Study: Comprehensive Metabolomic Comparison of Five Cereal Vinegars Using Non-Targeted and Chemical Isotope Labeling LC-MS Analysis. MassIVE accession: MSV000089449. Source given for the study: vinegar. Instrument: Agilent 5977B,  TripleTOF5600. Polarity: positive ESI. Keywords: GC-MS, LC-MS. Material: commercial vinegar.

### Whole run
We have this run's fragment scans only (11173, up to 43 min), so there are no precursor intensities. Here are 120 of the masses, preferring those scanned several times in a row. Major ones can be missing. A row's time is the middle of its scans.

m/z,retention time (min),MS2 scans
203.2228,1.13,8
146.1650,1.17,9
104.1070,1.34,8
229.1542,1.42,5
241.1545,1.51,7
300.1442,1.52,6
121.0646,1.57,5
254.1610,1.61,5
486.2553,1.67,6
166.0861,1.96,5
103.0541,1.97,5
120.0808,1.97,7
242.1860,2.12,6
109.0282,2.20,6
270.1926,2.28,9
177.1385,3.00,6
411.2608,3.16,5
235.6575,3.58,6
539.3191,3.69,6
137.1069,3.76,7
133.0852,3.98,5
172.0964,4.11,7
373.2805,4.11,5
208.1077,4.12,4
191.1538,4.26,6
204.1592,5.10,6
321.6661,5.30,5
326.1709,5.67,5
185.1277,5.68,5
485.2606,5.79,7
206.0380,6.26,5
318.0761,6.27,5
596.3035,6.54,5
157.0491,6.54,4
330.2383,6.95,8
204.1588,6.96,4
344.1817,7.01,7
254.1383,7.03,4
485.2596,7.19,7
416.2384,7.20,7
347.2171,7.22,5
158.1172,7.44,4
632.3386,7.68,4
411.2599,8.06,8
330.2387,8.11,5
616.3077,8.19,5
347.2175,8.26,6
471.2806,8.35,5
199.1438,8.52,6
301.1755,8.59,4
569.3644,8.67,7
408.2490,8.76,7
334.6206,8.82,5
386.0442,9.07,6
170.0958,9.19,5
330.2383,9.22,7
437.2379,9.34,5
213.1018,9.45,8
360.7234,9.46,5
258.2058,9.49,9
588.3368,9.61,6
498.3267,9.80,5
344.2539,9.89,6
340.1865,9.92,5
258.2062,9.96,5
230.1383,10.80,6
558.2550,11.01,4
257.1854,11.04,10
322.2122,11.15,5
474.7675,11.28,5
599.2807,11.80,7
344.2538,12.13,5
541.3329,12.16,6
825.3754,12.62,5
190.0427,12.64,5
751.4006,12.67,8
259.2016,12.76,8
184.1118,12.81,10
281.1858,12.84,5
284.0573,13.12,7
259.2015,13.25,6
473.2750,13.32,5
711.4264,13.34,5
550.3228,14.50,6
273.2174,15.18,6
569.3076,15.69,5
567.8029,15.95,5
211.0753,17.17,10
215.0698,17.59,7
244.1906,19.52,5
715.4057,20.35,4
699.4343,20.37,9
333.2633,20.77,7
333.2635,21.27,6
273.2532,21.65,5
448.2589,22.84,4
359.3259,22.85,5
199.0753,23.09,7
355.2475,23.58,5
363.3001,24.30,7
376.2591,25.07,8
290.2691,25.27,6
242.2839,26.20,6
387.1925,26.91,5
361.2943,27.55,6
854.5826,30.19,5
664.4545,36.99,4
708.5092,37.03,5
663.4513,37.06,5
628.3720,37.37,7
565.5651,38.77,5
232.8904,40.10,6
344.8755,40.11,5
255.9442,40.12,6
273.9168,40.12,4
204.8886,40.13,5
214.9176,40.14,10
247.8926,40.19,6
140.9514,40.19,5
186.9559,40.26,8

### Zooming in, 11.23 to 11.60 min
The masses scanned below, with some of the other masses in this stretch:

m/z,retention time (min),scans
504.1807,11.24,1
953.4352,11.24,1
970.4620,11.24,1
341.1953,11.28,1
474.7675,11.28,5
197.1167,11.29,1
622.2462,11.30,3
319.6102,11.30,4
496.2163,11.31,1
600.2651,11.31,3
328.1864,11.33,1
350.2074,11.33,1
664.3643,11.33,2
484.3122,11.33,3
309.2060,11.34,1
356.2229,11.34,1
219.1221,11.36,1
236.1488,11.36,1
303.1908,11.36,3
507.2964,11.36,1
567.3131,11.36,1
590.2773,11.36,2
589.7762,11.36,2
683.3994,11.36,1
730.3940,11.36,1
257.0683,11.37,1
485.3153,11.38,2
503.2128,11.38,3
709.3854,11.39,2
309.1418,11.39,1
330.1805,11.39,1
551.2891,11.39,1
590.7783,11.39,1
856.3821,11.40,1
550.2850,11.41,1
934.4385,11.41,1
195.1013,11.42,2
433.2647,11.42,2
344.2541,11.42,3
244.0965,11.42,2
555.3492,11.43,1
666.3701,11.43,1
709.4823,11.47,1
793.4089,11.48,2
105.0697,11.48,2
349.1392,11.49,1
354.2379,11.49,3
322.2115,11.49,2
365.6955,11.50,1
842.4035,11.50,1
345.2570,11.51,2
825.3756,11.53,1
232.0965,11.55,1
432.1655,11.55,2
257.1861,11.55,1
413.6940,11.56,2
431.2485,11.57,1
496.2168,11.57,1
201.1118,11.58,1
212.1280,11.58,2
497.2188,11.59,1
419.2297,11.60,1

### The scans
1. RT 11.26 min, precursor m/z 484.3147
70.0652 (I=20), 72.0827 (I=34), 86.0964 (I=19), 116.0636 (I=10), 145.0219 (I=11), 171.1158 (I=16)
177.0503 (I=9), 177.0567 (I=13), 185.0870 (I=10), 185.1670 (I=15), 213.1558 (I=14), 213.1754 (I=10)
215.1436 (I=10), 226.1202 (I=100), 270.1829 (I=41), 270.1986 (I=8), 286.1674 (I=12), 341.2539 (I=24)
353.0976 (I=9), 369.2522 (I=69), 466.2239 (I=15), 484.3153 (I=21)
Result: Ion formula probably C23H42N5O6+. This scan alone may not settle the call. Estimated probability 0.80.
Annotated peaks: 70.0652 C4H8N+; 86.0964 C5H12N+; 171.1158 C13H15+; 177.0503 C5H9N2O5+; 177.0567 C13H7N+•; 215.1436 C15H19O+; 286.1674 C14H24NO5+; 341.2539 C17H33N4O3+; 484.3153 C23H42N5O6+ precursor

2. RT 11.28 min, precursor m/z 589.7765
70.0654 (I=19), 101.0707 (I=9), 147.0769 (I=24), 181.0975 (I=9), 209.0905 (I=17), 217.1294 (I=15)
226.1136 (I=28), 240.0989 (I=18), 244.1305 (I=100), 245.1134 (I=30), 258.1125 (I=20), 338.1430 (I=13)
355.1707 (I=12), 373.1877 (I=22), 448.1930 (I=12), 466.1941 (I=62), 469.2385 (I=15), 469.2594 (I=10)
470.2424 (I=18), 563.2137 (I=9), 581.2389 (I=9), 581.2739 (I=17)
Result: Fragments with one fitting formula: 101.0707 C4H9N2O+, 70.0654 C4H8N+.

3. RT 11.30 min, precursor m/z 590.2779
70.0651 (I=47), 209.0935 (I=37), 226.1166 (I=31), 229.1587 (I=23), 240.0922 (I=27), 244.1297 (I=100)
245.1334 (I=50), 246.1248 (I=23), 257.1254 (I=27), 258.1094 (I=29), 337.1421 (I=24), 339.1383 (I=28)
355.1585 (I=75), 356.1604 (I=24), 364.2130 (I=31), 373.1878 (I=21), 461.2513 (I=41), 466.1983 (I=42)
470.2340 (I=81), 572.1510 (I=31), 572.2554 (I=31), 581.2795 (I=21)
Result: Fragments with one fitting formula: 70.0651 C4H8N+.

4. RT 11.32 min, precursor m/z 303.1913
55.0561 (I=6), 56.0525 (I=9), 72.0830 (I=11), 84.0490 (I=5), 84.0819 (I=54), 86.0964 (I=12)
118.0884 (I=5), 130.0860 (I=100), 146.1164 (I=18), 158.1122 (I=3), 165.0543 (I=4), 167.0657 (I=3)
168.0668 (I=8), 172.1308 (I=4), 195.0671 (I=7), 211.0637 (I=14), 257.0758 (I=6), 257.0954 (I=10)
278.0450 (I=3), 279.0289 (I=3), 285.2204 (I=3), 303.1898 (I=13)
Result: C14H27N2O5+; most likely C14H26N2O5 as [M+H]+. No structure assigned. Estimated probability 0.84.
Annotated peaks: 84.0819 C5H10N+; 86.0964 C5H12N+; 130.0860 C6H12NO2+; 165.0543 C9H9O3+; 303.1898 C14H27N2O5+ precursor

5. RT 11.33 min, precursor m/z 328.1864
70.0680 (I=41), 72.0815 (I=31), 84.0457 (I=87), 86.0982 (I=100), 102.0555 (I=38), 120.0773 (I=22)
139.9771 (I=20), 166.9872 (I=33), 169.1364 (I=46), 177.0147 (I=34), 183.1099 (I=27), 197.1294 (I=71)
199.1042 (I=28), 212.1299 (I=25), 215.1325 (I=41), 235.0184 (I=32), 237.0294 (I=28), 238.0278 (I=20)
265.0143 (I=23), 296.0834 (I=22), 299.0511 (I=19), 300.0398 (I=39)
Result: Ion formula probably C15H26N3O5+. Much of the strong signal is not assigned to this ion.

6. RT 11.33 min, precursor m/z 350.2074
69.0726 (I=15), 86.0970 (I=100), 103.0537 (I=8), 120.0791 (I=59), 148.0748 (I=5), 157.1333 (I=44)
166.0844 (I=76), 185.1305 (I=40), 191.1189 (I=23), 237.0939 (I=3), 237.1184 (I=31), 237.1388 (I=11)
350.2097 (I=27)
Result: Likely Ile-Ala-Phe, CCC(C)C(N)C(=O)NC(C)C(=O)NC(Cc1ccccc1)C(=O)O or a close isomer (C18H27N3O4, [M+H]+). Estimated probability 0.72.
Annotated peaks: 86.0970 C5H12N+; 103.0537 C8H7+; 148.0748 C9H10NO+; 157.1333 C8H17N2O+; 191.1189 C11H15N2O+; 237.1388 C16H17N2+; 350.2097 C18H28N3O4+ precursor

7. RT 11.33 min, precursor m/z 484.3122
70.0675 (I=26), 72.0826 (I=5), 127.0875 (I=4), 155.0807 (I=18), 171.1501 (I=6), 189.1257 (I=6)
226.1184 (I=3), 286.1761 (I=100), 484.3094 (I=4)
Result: C23H42N5O6+; most likely C23H41N5O6 as [M+H]+. No structure assigned. Estimated probability 0.81.
Annotated peaks: 127.0875 C6H11N2O+; 155.0807 C7H11N2O2+; 171.1501 C9H19N2O+; 286.1761 C13H24N3O4+; 484.3094 C23H42N5O6+ precursor

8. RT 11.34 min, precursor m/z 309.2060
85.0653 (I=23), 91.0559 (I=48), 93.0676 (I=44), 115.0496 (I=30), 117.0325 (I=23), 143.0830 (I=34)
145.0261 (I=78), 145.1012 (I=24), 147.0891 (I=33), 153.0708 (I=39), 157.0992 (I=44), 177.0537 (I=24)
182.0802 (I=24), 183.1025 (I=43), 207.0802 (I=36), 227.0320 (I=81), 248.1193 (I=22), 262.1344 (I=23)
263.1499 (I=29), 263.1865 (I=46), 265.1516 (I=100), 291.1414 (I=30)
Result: Fragments with one fitting formula: 145.1012 C11H13+.

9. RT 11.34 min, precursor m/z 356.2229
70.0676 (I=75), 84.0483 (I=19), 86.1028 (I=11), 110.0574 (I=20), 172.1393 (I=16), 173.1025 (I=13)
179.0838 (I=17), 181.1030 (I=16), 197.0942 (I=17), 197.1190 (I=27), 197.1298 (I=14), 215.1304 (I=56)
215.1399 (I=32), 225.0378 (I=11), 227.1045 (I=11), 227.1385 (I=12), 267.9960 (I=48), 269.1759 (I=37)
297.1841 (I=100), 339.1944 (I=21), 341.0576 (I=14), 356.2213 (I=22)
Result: Not annotated.

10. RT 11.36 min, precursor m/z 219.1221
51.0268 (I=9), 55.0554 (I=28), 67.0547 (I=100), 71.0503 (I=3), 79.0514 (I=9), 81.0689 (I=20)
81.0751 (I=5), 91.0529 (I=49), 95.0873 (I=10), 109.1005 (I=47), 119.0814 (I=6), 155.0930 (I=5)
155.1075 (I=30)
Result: C10H19O5+; most likely C10H18O5 as [M+H]+. No structure assigned. Estimated probability 0.98.
Annotated peaks: 55.0554 C4H7+; 67.0547 C5H7+; 81.0689 C6H9+; 109.1005 C8H13+; 155.1075 C9H15O2+ (loss of CH2O2 + H2O)
Possible structures for C10H18O5 [M+H]+ (probability): 0.29 2-Hydroxydecanedioic acid, O=C(O)CCCCCCCC(O)C(=O)O; 0.71 other

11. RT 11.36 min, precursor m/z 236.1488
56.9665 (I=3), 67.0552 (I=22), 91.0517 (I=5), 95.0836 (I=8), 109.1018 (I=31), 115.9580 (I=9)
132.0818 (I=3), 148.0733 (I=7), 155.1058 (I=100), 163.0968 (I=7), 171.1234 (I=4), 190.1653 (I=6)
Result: Elutes with scan 10, and the two masses fit one molecule, C10H18O5, as [M+H]+ there and [M+NH4]+ here. So this ion is probably C10H22NO5+.
Annotated peaks: 67.0552 C5H7+; 109.1018 C8H13+; 155.1058 C9H15O2+; 163.0968 C7H15O4+ (loss of C3H7NO)

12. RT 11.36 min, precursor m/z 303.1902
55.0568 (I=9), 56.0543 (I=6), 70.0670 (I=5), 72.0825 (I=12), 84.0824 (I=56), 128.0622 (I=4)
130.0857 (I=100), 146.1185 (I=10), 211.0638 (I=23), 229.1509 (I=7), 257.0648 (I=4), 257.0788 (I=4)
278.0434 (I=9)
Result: C14H27N2O5+; most likely C14H26N2O5 as [M+H]+. No structure assigned. Estimated probability 0.86. Class: Carboxylic acids and derivatives.
Annotated peaks: 130.0857 C6H12NO2+; 146.1185 C7H16NO2+

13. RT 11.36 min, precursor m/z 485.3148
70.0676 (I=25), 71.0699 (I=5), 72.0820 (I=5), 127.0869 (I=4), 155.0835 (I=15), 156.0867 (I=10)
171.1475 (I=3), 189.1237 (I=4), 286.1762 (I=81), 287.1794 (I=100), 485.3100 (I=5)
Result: The ion is C23H42N5O6+. What was isolated is the M+1 isotope of that ion.

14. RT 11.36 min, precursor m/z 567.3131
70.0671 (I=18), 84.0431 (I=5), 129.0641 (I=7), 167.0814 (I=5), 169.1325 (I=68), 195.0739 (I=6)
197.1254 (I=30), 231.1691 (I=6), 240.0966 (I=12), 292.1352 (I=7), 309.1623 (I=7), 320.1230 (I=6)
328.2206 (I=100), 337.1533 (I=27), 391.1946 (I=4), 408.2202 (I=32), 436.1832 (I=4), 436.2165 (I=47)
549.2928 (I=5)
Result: Ion formula probably C26H43N6O8+. Another ion of the same compound would help confirm this. Estimated probability 0.65.
Annotated peaks: 167.0814 C8H11N2O2+; 197.1254 C5H17N4O4+; 292.1352 C19H18NO2+; 328.2206 C11H30N5O6+; 391.1946 C14H27N6O7+; 436.2165 C20H30N5O6+

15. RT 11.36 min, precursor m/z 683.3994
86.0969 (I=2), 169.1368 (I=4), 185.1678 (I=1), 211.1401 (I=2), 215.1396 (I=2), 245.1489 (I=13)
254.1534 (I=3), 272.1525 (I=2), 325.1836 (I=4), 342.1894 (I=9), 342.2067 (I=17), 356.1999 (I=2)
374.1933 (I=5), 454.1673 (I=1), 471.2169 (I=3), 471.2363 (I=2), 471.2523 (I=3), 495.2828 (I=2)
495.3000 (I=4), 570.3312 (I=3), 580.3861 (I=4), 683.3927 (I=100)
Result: Fragments with one fitting formula: 86.0969 C5H12N+.

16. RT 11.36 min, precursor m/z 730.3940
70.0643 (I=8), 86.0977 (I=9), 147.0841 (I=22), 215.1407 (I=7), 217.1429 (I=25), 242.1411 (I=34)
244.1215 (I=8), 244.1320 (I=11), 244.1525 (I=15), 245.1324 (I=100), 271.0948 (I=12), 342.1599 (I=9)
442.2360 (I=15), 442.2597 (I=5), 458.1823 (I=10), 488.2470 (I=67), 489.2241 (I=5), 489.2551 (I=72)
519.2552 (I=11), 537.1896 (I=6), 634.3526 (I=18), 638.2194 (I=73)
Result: Fragments with one fitting formula: 86.0977 C5H12N+, 70.0643 C4H8N+.

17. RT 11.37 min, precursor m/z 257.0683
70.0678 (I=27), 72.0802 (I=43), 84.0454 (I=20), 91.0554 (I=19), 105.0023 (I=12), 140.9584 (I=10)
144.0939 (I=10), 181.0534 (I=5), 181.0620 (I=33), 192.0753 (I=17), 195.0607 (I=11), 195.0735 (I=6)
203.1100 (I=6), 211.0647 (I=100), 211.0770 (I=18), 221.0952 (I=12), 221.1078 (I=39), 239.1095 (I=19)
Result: Ion formula probably C11H14ClN2O3+.

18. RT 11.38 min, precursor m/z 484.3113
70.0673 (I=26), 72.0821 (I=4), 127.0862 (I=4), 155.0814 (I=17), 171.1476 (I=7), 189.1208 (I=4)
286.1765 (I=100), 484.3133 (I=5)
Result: C23H42N5O6+; most likely C23H41N5O6 as [M+H]+. No structure assigned. Estimated probability 0.81.
Annotated peaks: 155.0814 C7H11N2O2+; 286.1765 C13H24N3O4+; 484.3133 C23H42N5O6+ precursor

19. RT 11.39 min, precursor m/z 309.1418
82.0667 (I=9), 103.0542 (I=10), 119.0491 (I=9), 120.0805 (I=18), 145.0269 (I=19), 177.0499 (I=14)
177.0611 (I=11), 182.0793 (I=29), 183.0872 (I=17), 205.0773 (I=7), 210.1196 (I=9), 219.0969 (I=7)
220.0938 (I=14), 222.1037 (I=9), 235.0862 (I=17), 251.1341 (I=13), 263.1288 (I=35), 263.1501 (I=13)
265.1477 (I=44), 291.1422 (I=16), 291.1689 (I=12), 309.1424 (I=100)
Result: Fragments with one fitting formula: 120.0805 C8H10N+, 103.0542 C8H7+.

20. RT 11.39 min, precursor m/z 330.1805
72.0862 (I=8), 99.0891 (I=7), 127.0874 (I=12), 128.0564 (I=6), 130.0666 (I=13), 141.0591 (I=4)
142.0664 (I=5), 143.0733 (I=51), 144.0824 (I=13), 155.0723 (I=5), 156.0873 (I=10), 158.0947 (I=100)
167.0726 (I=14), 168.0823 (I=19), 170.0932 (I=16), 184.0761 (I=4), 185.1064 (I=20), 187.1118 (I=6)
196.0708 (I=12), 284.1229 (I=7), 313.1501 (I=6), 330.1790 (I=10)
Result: C18H24N3O3+; most likely C18H23N3O3 as [M+H]+. No structure assigned. Estimated probability 0.97.
Annotated peaks: 127.0874 C6H11N2O+; 142.0664 C10H8N+; 143.0733 C10H9N+•; 167.0726 C12H9N+•; 168.0823 C12H10N+; 170.0932 C7H12N3O2+; 184.0761 C12H10NO+; 185.1064 C12H13N2+; 196.0708 C8H10N3O3+; 330.1790 C18H24N3O3+ precursor
Possible structures for C18H23N3O3 [M+H]+ (probability): 0.13 CC1NC(C(=O)NC(C(=O)O)C(C)C)Cc2c1[nH]c1ccccc21 (in silico); 0.87 other

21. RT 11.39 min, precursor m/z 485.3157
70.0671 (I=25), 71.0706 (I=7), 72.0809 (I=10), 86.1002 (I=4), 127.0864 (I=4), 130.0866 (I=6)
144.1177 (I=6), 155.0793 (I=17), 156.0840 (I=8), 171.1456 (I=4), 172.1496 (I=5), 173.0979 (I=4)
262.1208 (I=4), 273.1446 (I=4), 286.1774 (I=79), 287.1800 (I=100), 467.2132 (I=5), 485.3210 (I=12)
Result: The ion is C23H42N5O6+. What was isolated is the M+1 isotope of that ion.

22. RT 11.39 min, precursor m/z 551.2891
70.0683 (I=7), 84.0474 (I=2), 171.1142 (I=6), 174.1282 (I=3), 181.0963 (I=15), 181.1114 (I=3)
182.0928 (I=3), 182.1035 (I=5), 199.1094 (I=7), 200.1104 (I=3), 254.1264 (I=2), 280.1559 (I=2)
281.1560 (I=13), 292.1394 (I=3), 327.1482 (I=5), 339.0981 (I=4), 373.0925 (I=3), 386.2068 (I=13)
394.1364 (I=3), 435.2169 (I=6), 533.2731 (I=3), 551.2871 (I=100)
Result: Ion formula probably C26H40N5O8+. What was isolated is the M+1 isotope of that ion. Estimated probability 0.78.

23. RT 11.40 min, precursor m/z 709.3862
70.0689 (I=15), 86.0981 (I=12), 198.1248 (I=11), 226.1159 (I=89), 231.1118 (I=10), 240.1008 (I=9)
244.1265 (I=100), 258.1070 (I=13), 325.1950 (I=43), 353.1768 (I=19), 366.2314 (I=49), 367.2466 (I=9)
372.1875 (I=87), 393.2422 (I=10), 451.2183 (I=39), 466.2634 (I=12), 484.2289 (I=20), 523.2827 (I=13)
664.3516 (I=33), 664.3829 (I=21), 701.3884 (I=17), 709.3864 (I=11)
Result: Ion formula probably C32H53N8O10+. Estimated probability 0.54.
Annotated peaks: 198.1248 C9H16N3O2+; 226.1159 C5H16N5O5+; 244.1265 C5H18N5O6+; 366.2314 C21H28N5O+; 484.2289 C22H34N3O9+; 709.3864 C32H53N8O10+ precursor

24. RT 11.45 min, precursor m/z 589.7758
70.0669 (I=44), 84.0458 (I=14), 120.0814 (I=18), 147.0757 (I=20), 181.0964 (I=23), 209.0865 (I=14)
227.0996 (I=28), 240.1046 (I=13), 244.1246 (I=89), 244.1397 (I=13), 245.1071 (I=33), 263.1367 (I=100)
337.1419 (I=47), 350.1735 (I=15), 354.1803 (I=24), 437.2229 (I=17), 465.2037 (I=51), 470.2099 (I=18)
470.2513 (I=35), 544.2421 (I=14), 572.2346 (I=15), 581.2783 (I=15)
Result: Fragments with one fitting formula: 147.0757 C5H11N2O3+, 120.0814 C8H10N+.

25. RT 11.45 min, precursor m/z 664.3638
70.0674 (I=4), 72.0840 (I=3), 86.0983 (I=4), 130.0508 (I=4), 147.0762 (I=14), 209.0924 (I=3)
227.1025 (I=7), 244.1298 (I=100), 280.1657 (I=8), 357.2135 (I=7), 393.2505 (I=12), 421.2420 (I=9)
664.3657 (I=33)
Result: C31H50N7O9+; most likely C31H49N7O9 as [M+H]+. No structure assigned. Estimated probability 0.89.
Annotated peaks: 147.0762 C5H11N2O3+; 227.1025 C10H15N2O4+; 280.1657 C14H22N3O3+; 664.3657 C31H50N7O9+ precursor

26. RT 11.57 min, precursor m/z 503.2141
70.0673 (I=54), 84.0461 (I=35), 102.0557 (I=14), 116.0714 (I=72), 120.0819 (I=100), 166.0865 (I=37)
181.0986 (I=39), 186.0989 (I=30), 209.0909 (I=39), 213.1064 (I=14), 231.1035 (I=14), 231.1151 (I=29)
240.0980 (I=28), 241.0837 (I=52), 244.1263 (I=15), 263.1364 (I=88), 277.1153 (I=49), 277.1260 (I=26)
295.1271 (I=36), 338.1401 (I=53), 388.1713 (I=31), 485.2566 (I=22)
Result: Fragments with one fitting formula: 120.0819 C8H10N+, 116.0714 C5H10NO2+, 102.0557 C4H8NO2+.

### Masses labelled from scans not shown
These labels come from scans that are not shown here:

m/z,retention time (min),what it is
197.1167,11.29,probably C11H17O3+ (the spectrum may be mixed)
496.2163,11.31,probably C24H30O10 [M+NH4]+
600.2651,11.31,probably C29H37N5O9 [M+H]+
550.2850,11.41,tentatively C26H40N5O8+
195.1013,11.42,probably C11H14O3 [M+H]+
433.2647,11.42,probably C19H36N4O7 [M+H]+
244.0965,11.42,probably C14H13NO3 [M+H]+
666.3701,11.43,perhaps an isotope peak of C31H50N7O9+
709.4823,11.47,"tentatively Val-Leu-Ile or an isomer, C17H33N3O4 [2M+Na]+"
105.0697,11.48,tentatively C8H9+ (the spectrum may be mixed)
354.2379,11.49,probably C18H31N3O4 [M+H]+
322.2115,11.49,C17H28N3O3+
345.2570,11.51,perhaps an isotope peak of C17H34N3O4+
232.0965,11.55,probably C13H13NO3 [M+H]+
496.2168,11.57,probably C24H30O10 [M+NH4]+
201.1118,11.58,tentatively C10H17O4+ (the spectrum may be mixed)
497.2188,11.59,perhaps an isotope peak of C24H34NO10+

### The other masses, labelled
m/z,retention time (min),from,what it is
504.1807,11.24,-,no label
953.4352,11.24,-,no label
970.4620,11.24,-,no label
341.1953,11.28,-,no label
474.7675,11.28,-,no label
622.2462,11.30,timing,probably [M+Na]+ of the molecule that gives 600.2651 (C29H37N5O9)
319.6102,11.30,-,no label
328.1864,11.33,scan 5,tentatively C15H26N3O5+ (the spectrum may be mixed)
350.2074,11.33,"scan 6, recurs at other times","likely Ile-Ala-Phe or an isomer, C18H27N3O4 [M+H]+ (perhaps background, or a peak's tail)"
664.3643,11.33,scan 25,probably C31H49N7O9 [M+H]+
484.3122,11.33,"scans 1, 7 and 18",probably C23H41N5O6 [M+H]+
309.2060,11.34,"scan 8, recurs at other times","no label (perhaps background, or a peak's tail)"
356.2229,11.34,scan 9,no label
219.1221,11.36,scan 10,probably C10H18O5 [M+H]+
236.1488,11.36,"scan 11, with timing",probably [M+NH4]+ of the molecule that gives 219.1221 (C10H18O5)
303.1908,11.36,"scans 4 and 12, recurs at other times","probably C14H26N2O5 [M+H]+ (perhaps background, or a peak's tail)"
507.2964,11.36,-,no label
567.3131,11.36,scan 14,tentatively C26H43N6O8+
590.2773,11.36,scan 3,no label
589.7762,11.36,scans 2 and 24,no label
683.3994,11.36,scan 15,no label
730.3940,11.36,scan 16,no label
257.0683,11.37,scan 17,tentatively C11H14ClN2O3+
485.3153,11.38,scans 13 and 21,perhaps an isotope peak of C23H42N5O6+
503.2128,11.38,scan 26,no label
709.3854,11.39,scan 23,tentatively C32H53N8O10+
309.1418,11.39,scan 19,no label
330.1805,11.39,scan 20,probably C18H23N3O3 [M+H]+
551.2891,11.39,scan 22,perhaps an isotope peak of C26H40N5O8+
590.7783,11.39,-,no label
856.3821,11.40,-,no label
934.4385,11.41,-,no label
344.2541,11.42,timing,probably [M+H]+ of the molecule that gives 709.4823 (tentatively Val-Leu-Ile or an isomer)
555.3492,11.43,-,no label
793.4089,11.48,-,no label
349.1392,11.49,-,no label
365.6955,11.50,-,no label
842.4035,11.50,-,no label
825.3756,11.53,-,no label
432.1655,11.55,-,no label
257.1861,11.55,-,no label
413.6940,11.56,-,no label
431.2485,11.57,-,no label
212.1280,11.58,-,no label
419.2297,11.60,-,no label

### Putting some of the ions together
- At 11.31 min, 2 masses probably come from one molecule, C29H37N5O9: 600.2651 [M+H]+ and 622.2462 [M+Na]+.
- At 11.36 min, 2 masses probably come from one molecule, C10H18O5: 219.1221 [M+H]+ and 236.1488 [M+NH4]+.
- At 11.47 min, 2 masses probably come from one molecule, tentatively Val-Leu-Ile or an isomer (C17H33N3O4): 709.4823 [2M+Na]+ and 344.2541 [M+H]+.